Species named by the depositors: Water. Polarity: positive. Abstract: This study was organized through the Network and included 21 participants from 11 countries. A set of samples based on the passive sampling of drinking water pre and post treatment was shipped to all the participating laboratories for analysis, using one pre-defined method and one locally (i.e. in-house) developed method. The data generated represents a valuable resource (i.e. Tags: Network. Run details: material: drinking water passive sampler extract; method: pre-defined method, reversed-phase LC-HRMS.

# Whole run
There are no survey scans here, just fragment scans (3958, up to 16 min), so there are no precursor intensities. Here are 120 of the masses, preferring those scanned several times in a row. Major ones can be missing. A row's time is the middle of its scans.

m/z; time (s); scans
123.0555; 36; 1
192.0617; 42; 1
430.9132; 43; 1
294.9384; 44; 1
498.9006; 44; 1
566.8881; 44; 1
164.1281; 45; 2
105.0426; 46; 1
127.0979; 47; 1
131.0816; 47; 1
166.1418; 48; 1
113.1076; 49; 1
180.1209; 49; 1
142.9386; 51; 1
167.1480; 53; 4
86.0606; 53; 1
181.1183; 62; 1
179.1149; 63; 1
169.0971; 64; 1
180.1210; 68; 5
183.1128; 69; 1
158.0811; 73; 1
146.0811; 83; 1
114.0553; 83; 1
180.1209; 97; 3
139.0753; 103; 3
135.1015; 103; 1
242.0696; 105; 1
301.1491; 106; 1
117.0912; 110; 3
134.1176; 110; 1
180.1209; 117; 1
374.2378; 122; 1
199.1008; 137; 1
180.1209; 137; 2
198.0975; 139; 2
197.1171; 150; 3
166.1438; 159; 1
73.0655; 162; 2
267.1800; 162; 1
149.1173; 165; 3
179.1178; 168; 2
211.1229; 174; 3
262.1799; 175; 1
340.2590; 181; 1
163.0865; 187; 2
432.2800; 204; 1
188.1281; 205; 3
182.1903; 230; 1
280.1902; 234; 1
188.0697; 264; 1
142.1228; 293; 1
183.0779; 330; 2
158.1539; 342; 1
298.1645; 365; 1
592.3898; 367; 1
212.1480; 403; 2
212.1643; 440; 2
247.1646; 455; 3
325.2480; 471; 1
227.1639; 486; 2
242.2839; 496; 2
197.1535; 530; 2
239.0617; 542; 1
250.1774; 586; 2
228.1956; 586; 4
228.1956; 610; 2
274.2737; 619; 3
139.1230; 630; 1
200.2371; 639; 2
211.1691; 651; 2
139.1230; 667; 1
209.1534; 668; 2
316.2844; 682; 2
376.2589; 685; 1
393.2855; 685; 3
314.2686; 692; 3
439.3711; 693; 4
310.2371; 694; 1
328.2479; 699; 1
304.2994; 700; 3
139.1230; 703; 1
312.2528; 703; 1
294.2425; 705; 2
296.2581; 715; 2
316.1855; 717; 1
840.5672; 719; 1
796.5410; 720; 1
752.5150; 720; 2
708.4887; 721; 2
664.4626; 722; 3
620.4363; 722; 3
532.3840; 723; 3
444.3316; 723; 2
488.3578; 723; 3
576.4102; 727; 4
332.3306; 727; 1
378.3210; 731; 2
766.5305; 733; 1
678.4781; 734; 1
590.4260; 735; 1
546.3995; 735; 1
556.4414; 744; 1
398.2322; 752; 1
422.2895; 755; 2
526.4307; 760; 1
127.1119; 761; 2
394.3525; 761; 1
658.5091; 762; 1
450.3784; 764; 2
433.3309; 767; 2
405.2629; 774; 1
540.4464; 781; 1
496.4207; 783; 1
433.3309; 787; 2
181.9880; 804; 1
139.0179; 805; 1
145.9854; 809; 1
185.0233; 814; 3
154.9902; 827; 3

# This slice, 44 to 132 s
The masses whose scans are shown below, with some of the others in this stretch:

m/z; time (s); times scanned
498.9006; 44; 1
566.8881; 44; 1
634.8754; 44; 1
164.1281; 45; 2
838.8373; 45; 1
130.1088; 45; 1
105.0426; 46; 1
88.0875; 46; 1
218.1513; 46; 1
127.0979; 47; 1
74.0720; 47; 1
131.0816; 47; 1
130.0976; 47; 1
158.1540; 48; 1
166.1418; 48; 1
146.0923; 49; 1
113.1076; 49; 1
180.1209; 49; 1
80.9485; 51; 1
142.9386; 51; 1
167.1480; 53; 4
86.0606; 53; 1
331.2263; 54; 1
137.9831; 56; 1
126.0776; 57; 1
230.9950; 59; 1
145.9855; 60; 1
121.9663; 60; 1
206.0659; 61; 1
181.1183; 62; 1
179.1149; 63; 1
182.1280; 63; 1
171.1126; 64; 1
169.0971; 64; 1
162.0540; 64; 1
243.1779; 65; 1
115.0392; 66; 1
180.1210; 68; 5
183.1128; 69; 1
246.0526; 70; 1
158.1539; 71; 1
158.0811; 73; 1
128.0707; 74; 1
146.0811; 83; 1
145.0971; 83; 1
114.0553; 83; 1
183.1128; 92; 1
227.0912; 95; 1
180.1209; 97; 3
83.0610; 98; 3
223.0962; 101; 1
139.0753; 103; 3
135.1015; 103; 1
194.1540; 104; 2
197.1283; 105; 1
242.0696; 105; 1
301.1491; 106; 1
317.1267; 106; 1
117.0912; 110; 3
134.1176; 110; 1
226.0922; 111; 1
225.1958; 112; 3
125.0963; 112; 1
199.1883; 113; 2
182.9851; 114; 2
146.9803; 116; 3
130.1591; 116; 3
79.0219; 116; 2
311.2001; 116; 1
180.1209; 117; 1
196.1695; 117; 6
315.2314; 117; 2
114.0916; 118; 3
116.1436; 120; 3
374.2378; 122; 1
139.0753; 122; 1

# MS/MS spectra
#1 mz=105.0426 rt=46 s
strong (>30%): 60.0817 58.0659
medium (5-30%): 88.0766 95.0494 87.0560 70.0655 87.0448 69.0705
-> Not annotated.

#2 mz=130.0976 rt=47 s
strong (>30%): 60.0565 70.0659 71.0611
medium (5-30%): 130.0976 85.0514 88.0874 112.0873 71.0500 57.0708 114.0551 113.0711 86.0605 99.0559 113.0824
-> Composition C5H12N3O+; not identified further.
Annotated peaks: 130.0976 = C5H12N3O+ (precursor) | 113.0711 = C5H9N2O+ | 112.0873 = C5H10N3+ | 99.0559 = C4H7N2O+ | 88.0874 = C3H10N3+ | 86.0605 = C4H8NO+ | 71.0611 = C3H7N2+ | 71.0500 = C4H7O+ | 70.0659 = C4H8N+ | 57.0708 = C4H9+

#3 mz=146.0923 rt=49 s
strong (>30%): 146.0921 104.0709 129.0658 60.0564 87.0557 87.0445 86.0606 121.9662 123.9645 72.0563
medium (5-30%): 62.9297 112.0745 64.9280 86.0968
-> Ion C5H12N3O2+, likely [M+H]+ of C5H11N3O2; structure open. Class: Carboxylic acids and derivatives.
Annotated peaks: 146.0921 = C5H12N3O2+ (precursor) | 129.0658 = C5H9N2O2+ | 104.0709 = C4H10NO2+ | 87.0557 = C3H7N2O+ | 87.0445 = C4H7O2+ | 86.0606 = C4H8NO+

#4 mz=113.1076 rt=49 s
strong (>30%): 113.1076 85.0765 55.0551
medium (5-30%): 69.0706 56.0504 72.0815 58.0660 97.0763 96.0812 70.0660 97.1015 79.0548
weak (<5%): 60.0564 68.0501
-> Composition C6H13N2+; not identified further.
Annotated peaks: 113.1076 = C6H13N2+ (precursor) | 97.0763 = C5H9N2+ | 96.0812 = C6H10N+ | 85.0765 = C4H9N2+ | 72.0815 = C4H10N+ | 70.0660 = C4H8N+ | 69.0706 = C5H9+ | 68.0501 = C4H6N+ | 58.0660 = C3H8N+ | 56.0504 = C3H6N+ | 55.0551 = C4H7+

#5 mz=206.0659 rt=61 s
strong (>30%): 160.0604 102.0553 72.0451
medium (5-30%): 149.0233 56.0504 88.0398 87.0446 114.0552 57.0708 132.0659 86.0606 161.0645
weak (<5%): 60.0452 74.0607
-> Ion C7H12NO6+, likely [M+H]+ of C7H11NO6; structure open. Class: Carboxylic acids and derivatives.
Annotated peaks: 160.0604 = C6H10NO4+ | 132.0659 = C5H10NO3+ | 114.0552 = C5H8NO2+ | 102.0553 = C4H8NO2+ | 88.0398 = C3H6NO2+ | 87.0446 = C4H7O2+ | 86.0606 = C4H8NO+ | 74.0607 = C3H8NO+ | 72.0451 = C3H6NO+ | 60.0452 = C2H6NO+ | 57.0708 = C4H9+ | 56.0504 = C3H6N+
Ranked candidates for C7H11NO6 [M+H]+: 2-[bis(carboxymethyl)amino]propanoic acid, CC(C(=O)O)N(CC(=O)O)CC(=O)O (0.18) | CC(=CN(CC(=O)O)CC(=O)O)OO (0.04) | something else (0.78)

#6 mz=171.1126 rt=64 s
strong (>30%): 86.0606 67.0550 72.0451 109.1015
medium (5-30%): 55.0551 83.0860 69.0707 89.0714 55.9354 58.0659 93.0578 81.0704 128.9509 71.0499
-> Tentative composition C8H15N2O2+.
Annotated peaks: 89.0714 = C3H9N2O+ | 86.0606 = C4H8NO+ | 83.0860 = C6H11+ | 81.0704 = C6H9+ | 72.0451 = C3H6NO+ | 71.0499 = C4H7O+ | 69.0707 = C5H9+ | 67.0550 = C5H7+ | 58.0659 = C3H8N+ | 55.0551 = C4H7+

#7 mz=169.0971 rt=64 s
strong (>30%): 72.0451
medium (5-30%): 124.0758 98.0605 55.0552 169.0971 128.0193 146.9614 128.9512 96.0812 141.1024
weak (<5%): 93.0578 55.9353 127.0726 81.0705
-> Composition C8H13N2O2+; not identified further.
Annotated peaks: 169.0971 = C8H13N2O2+ (precursor) | 141.1024 = C7H13N2O+ | 124.0758 = C7H10NO+ | 98.0605 = C5H8NO+ | 96.0812 = C6H10N+ | 72.0451 = C3H6NO+ | 55.0552 = C4H7+

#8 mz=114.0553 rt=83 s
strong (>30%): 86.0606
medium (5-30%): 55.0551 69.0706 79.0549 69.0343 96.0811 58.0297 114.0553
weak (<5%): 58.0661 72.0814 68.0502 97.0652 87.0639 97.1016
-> Composition C5H8NO2+; not identified further.
Annotated peaks: 114.0553 = C5H8NO2+ (precursor) | 86.0606 = C4H8NO+ | 69.0343 = C4H5O+ | 58.0661 = C3H8N+ | 58.0297 = C2H4NO+ | 55.0551 = C4H7+
Ranked candidates: Glutarimide, O=C1CCCC(=O)N1 as [M+H]+ (0.08) | glutaramic acid, NC(=O)CCCC(=O)O as [M+H-H2O]+ (0.04) | 5-aminolevulinic acid, NCC(=O)CCC(=O)O as [M+H-H2O]+ (0.03) | something else (0.85)

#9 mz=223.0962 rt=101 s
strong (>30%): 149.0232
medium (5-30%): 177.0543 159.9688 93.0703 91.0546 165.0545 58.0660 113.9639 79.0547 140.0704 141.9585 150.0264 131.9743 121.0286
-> Tentatively Diethyl phthalate, CCOC(=O)c1ccccc1C(=O)OCC or a related isomer (C12H14O4, [M+H]+).
Annotated peaks: 177.0543 = C10H9O3+ | 165.0545 = C9H9O3+ | 149.0232 = C8H5O3+ | 121.0286 = C7H5O2+ | 93.0703 = C7H9+ | 91.0546 = C7H7+ | 79.0547 = C6H7+
Ranked candidates for C12H14O4 [M+H]+: Diethyl phthalate, CCOC(=O)c1ccccc1C(=O)OCC (0.24) | 2,2-diethoxy-1-benzofuran-3-one, CCOC1(OCC)Oc2ccccc2C1=O (0.04) | something else (0.72)

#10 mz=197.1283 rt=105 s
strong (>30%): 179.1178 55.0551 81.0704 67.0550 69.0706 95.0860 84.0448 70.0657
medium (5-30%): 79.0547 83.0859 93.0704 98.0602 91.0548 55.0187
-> Composition C10H17N2O2+; not identified further.
Annotated peaks: 179.1178 = C10H15N2O+ | 98.0602 = C5H8NO+ | 95.0860 = C7H11+ | 93.0704 = C7H9+ | 91.0548 = C7H7+ | 84.0448 = C4H6NO+ | 83.0859 = C6H11+ | 81.0704 = C6H9+ | 79.0547 = C6H7+ | 70.0657 = C4H8N+ | 69.0706 = C5H9+ | 67.0550 = C5H7+ | 55.0551 = C4H7+ | 55.0187 = C3H3O+

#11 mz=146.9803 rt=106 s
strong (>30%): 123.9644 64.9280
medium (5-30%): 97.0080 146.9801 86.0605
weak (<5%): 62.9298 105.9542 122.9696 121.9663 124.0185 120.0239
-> Reads as inorganic or metal-containing ion.

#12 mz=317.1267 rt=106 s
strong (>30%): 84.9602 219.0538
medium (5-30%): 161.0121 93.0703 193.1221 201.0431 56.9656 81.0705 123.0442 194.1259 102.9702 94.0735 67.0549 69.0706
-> Fragments with one fitting formula: 123.0442 C7H7O2+, 93.0703 C7H9+, 81.0705 C6H9+.

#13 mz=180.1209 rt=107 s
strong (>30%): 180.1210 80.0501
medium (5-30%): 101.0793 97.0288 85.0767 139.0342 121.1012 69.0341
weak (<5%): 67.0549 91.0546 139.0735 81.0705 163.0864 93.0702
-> Fragments with one fitting formula: 85.0767 C4H9N2+.

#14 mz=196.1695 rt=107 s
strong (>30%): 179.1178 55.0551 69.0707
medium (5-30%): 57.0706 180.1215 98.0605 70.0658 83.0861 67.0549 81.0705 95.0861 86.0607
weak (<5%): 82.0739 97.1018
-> Composition C12H22NO+; not identified further.
Annotated peaks: 98.0605 = C5H8NO+ | 97.1018 = C7H13+ | 95.0861 = C7H11+ | 86.0607 = C4H8NO+ | 83.0861 = C6H11+ | 81.0705 = C6H9+ | 70.0658 = C4H8N+ | 69.0707 = C5H9+ | 67.0549 = C5H7+ | 57.0706 = C4H9+ | 55.0551 = C4H7+

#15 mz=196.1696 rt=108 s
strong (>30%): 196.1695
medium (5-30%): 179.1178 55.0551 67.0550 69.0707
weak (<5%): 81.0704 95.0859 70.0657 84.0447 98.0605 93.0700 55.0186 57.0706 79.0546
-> Ion C12H22NO+, likely [M+H]+ of C12H21NO; structure open.
Annotated peaks: 196.1695 = C12H22NO+ (precursor) | 98.0605 = C5H8NO+ | 95.0859 = C7H11+ | 93.0700 = C7H9+ | 84.0447 = C4H6NO+ | 81.0704 = C6H9+ | 79.0546 = C6H7+ | 70.0657 = C4H8N+ | 69.0707 = C5H9+ | 67.0550 = C5H7+ | 57.0706 = C4H9+ | 55.0551 = C4H7+ | 55.0186 = C3H3O+
Ranked candidates for C12H21NO [M+H]+: 5-[(E)-oct-1-enyl]pyrrolidin-2-one, CCCCCCC=CC1CCC(=O)N1 (0.16) | something else (0.84)

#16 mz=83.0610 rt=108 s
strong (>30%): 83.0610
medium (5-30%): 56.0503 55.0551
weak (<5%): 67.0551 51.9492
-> Tentative composition C4H7N2+.
Annotated peaks: 83.0610 = C4H7N2+ (precursor) | 56.0503 = C3H6N+
Ranked candidates for C4H6N2 [M+H]+: Fomepizole, Cc1cn[nH]c1 (0.09) | 4-methylimidazole, Cc1cnc[nH]1 (0.07) | 1-Methylimidazole, Cn1ccnc1 (0.05) | 2-Methylimidazole, Cc1ncc[nH]1 (0.04) | something else (0.75)

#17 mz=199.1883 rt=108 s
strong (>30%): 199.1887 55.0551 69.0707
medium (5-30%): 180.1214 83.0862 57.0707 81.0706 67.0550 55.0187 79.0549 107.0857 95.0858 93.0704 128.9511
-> Composition C12H24NO+; not identified further. The selected precursor is its M+1 isotope peak.

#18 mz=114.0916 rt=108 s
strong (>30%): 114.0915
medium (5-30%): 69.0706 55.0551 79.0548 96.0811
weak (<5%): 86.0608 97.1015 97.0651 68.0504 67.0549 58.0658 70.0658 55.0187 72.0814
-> Tentatively Caprolactam, OC1=NCCCCC1 (C6H11NO, [M+H]+).
Annotated peaks: 114.0915 = C6H12NO+ (precursor) | 97.0651 = C6H9O+ | 96.0811 = C6H10N+ | 86.0608 = C4H8NO+ | 79.0548 = C6H7+ | 72.0814 = C4H10N+ | 70.0658 = C4H8N+ | 69.0706 = C5H9+ | 68.0504 = C4H6N+ | 67.0549 = C5H7+ | 58.0658 = C3H8N+ | 55.0551 = C4H7+ | 55.0187 = C3H3O+
Ranked candidates for C6H11NO [M+H]+: Caprolactam, OC1=NCCCCC1 (0.55) | Cyclohexanone oxime, ON=C1CCCCC1 (0.07) | something else (0.38)

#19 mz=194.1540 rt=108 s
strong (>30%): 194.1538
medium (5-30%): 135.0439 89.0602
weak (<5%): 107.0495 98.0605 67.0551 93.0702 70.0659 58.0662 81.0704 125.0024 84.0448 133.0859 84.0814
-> Tentative composition C12H20NO+. This spectrum alone may not be enough to confirm it.
Annotated peaks: 194.1538 = C12H20NO+ (precursor) | 107.0495 = C7H7O+ | 98.0605 = C5H8NO+ | 93.0702 = C7H9+ | 84.0814 = C5H10N+ | 84.0448 = C4H6NO+ | 81.0704 = C6H9+ | 70.0659 = C4H8N+ | 67.0551 = C5H7+ | 58.0662 = C3H8N+
Ranked candidates for C12H19NO [M+H]+: 1-azatricyclo[7.3.1.05,13]tridecan-2-one, O=C1CCC2CCCC3CCCN1C32 (0.12) | something else (0.88)

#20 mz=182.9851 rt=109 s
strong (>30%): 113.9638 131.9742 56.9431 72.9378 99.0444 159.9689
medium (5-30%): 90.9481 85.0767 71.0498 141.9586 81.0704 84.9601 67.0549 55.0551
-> No annotation.

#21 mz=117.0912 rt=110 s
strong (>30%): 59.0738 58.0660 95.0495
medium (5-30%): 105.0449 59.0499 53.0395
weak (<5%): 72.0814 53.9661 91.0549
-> Ion C6H13O2+, likely [M+H]+ of C6H12O2; structure open. Some main peaks are unassigned, so the spectrum may be mixed.

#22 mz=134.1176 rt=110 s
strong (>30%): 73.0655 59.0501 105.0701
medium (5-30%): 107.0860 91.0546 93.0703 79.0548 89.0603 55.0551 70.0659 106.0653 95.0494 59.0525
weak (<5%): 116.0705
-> Composition C6H16NO2+; not identified further.
Annotated peaks: 89.0603 = C4H9O2+ | 73.0655 = C4H9O+ | 70.0659 = C4H8N+ | 59.0501 = C3H7O+ | 55.0551 = C4H7+

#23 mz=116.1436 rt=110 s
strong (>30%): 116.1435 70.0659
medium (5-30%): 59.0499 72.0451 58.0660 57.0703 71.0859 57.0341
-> Fragments with one fitting formula: 71.0859 C5H11+, 57.0703 C4H9+.

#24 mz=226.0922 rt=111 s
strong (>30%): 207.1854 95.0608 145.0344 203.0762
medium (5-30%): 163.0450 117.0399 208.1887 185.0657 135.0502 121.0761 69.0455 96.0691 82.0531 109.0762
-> Fragments with one fitting formula: 95.0608 C5H7N2+.

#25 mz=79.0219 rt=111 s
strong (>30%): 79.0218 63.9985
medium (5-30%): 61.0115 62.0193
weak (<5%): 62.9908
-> Tentative composition C2H7OS+.
Annotated peaks: 79.0218 = C2H7OS+ (precursor) | 61.0115 = C2H5S+
Ranked candidates for C2H6OS [M+H]+: Dimethyl sulfoxide, C[S+](C)[O-] (0.31) | 2-Mercaptoethanol, OCCS (0.04) | something else (0.65)

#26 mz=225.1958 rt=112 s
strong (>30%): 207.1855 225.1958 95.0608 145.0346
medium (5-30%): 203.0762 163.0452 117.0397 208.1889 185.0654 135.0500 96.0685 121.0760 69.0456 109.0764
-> Tentative composition C13H25N2O+.
Annotated peaks: 225.1958 = C13H25N2O+ (precursor) | 207.1855 = C13H23N2+ | 121.0760 = C7H9N2+ | 109.0764 = C6H9N2+ | 95.0608 = C5H7N2+ | 69.0456 = C3H5N2+
Ranked candidates for C13H24N2O [M+H]+: 1-(1H-imidazol-2-yl)decan-1-ol, CCCCCCCCCC(O)c1ncc[nH]1 (0.41) | something else (0.59)

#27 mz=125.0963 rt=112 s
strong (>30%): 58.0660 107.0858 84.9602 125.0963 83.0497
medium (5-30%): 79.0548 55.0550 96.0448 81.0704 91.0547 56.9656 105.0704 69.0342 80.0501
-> Ion C8H13O+, likely [M+H]+ of C8H12O; structure open.
Annotated peaks: 125.0963 = C8H13O+ (precursor) | 107.0858 = C8H11+ | 91.0547 = C7H7+ | 83.0497 = C5H7O+ | 81.0704 = C6H9+ | 79.0548 = C6H7+ | 69.0342 = C4H5O+ | 55.0550 = C4H7+
Ranked candidates for C8H12O [M+H]+: 3,6-dimethylcyclohex-3-en-1-one, CC1=CCC(C)C(=O)C1 (0.09) | 4,5-dimethylcyclohex-3-en-1-one, CC1=CCC(=O)CC1C (0.04) | 3,5-Dimethyl-2-cyclohexen-1-one, CC1=CC(=O)CC(C)C1 (0.03) | something else (0.84)

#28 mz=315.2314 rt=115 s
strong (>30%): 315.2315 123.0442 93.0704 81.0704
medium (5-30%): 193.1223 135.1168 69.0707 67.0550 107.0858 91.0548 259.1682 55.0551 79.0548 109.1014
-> Ion C21H31O2+, likely [M+H]+ of C21H30O2; structure open.
Annotated peaks: 315.2315 = C21H31O2+ (precursor) | 193.1223 = C12H17O2+ | 135.1168 = C10H15+ | 123.0442 = C7H7O2+ | 109.1014 = C8H13+ | 107.0858 = C8H11+ | 93.0704 = C7H9+ | 91.0548 = C7H7+ | 81.0704 = C6H9+ | 79.0548 = C6H7+ | 69.0707 = C5H9+ | 67.0550 = C5H7+ | 55.0551 = C4H7+
Ranked candidates for C21H30O2 [M+H]+: delta9-Tetrahydrocannabinol, CCCCCc1cc(O)c2c(c1)OC(C)(C)C1CCC(C)=CC21 (0.16) | Cannabidiol, C=C(C)C1CCC(C)=CC1c1c(O)cc(CCCCC)cc1O (0.14) | C=C(C)C1CC(C)C=CC1c1c(O)cc(CCCCC)cc1O (0.04) | C=C(C)C1CCC=C(C)C1c1c(O)cc(CCCCC)cc1O (0.04) | something else (0.62)

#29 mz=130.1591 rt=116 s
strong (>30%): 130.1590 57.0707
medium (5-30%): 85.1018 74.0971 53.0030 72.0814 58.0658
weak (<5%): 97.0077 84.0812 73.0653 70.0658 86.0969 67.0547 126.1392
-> Composition C8H20N+; not identified further. Class: Organonitrogen compounds.
Annotated peaks: 130.1590 = C8H20N+ (precursor) | 86.0969 = C5H12N+ | 85.1018 = C6H13+ | 74.0971 = C4H12N+ | 72.0814 = C4H10N+ | 58.0658 = C3H8N+ | 57.0707 = C4H9+

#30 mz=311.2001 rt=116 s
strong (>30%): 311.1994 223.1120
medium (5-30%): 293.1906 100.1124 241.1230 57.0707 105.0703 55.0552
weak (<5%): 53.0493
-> Composition C21H27O2+; not identified further.
Annotated peaks: 311.1994 = C21H27O2+ (precursor) | 293.1906 = C21H25O+ | 241.1230 = C16H17O2+ | 223.1120 = C16H15O+ | 105.0703 = C8H9+ | 57.0707 = C4H9+ | 55.0552 = C4H7+

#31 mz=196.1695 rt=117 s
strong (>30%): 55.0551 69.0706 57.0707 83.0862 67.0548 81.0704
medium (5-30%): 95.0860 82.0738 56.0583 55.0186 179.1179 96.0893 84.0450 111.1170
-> Composition C12H22NO+; not identified further.
Annotated peaks: 111.1170 = C8H15+ | 95.0860 = C7H11+ | 84.0450 = C4H6NO+ | 83.0862 = C6H11+ | 81.0704 = C6H9+ | 69.0706 = C5H9+ | 67.0548 = C5H7+ | 57.0707 = C4H9+ | 55.0551 = C4H7+ | 55.0186 = C3H3O+

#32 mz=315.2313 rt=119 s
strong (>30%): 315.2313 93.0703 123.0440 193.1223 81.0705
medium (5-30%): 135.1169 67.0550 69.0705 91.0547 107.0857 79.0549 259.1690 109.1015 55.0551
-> Ion C21H31O2+, likely [M+H]+ of C21H30O2; structure open.
Annotated peaks: 315.2313 = C21H31O2+ (precursor) | 259.1690 = C17H23O2+ | 193.1223 = C12H17O2+ | 135.1169 = C10H15+ | 123.0440 = C7H7O2+ | 109.1015 = C8H13+ | 107.0857 = C8H11+ | 93.0703 = C7H9+ | 91.0547 = C7H7+ | 81.0705 = C6H9+ | 79.0549 = C6H7+ | 69.0705 = C5H9+ | 67.0550 = C5H7+ | 55.0551 = C4H7+
Ranked candidates for C21H30O2 [M+H]+: delta9-Tetrahydrocannabinol, CCCCCc1cc(O)c2c(c1)OC(C)(C)C1CCC(C)=CC21 (0.16) | Cannabidiol, C=C(C)C1CCC(C)=CC1c1c(O)cc(CCCCC)cc1O (0.14) | C=C(C)C1CC(C)C=CC1c1c(O)cc(CCCCC)cc1O (0.04) | C=C(C)C1CCC=C(C)C1c1c(O)cc(CCCCC)cc1O (0.04) | something else (0.62)

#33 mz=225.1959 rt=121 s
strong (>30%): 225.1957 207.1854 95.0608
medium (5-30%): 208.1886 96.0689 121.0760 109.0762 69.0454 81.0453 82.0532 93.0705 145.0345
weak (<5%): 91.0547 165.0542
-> Ion C13H25N2O+, likely [M+H]+ of C13H24N2O; structure open.
Annotated peaks: 225.1957 = C13H25N2O+ (precursor) | 207.1854 = C13H23N2+ | 121.0760 = C7H9N2+ | 109.0762 = C6H9N2+ | 95.0608 = C5H7N2+ | 93.0705 = C7H9+ | 91.0547 = C7H7+ | 81.0453 = C4H5N2+ | 69.0454 = C3H5N2+
Ranked candidates for C13H24N2O [M+H]+: 1-(1H-imidazol-2-yl)decan-1-ol, CCCCCCCCCC(O)c1ncc[nH]1 (0.31) | something else (0.69)

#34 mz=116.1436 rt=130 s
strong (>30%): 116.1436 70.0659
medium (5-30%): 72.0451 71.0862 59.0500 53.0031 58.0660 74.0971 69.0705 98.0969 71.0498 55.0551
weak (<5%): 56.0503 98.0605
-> Tentative composition C7H18N+. This spectrum alone may not be enough to confirm it.

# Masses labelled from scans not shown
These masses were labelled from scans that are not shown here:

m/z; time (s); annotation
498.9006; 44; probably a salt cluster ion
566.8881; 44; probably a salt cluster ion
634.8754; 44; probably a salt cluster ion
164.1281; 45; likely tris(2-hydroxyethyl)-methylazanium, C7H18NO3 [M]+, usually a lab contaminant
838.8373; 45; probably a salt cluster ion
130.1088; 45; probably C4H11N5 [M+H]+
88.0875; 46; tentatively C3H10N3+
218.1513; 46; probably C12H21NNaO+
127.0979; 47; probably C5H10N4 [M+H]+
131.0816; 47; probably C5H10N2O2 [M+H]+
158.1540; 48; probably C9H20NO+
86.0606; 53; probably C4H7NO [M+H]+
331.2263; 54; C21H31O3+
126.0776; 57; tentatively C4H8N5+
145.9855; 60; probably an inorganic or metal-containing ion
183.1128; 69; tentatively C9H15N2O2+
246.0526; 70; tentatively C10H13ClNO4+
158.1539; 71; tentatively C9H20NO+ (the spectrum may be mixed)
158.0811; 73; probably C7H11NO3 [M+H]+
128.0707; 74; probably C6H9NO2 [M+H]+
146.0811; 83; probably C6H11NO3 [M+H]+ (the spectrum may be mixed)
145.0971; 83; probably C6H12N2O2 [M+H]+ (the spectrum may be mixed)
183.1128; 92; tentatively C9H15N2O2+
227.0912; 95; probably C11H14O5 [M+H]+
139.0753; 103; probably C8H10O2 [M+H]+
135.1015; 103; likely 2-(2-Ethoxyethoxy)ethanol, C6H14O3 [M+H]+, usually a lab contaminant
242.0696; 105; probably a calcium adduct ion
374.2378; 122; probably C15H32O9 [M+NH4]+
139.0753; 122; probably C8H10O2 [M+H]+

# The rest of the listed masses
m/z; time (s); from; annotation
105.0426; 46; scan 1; unknown
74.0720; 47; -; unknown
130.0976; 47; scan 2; C5H12N3O+
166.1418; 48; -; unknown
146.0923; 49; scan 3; probably C5H11N3O2 [M+H]+
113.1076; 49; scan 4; C6H13N2+
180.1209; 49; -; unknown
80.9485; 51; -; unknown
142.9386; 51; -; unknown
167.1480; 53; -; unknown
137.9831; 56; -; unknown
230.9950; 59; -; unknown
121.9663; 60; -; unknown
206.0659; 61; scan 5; probably C7H11NO6 [M+H]+
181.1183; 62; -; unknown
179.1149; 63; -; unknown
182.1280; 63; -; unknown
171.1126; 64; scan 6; tentatively C8H15N2O2+
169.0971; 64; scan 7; C8H13N2O2+
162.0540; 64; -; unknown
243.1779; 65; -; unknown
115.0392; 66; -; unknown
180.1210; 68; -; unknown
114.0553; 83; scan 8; C5H8NO2+
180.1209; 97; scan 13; unknown
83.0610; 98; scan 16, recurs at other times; tentatively C4H7N2+ (perhaps background, or a peak's tail)
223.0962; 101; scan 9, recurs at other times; tentatively Diethyl phthalate or an isomer, C12H14O4 [M+H]+, usually a lab contaminant (perhaps background, or a peak's tail)
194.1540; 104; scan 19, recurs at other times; tentatively C12H20NO+ (perhaps background, or a peak's tail)
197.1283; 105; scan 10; C10H17N2O2+
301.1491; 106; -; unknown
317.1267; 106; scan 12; unknown
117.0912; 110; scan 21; probably C6H12O2 [M+H]+ (the spectrum may be mixed)
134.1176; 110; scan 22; C6H16NO2+
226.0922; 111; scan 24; unknown
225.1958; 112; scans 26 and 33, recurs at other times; probably C13H24N2O [M+H]+ (perhaps background, or a peak's tail)
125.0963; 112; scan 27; probably C8H12O [M+H]+
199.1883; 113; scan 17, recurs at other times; perhaps an isotope peak of C12H24NO+ (perhaps background, or a peak's tail)
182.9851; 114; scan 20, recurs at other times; unknown (perhaps background, or a peak's tail)
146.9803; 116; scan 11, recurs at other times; probably an inorganic or metal-containing ion (perhaps background, or a peak's tail)
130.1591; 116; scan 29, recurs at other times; C8H20N+ (perhaps background, or a peak's tail)
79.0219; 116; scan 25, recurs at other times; tentatively C2H7OS+ (perhaps background, or a peak's tail)
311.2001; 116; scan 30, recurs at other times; C21H27O2+ (perhaps background, or a peak's tail)
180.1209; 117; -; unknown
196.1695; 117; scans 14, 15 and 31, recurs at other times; probably C12H21NO [M+H]+ (perhaps background, or a peak's tail)
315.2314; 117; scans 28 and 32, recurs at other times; probably C21H30O2 [M+H]+ (perhaps background, or a peak's tail)
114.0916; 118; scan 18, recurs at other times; tentatively Caprolactam, C6H11NO [M+H]+, usually a lab contaminant (perhaps background, or a peak's tail)
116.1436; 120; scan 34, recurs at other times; tentatively C7H18N+ (perhaps background, or a peak's tail)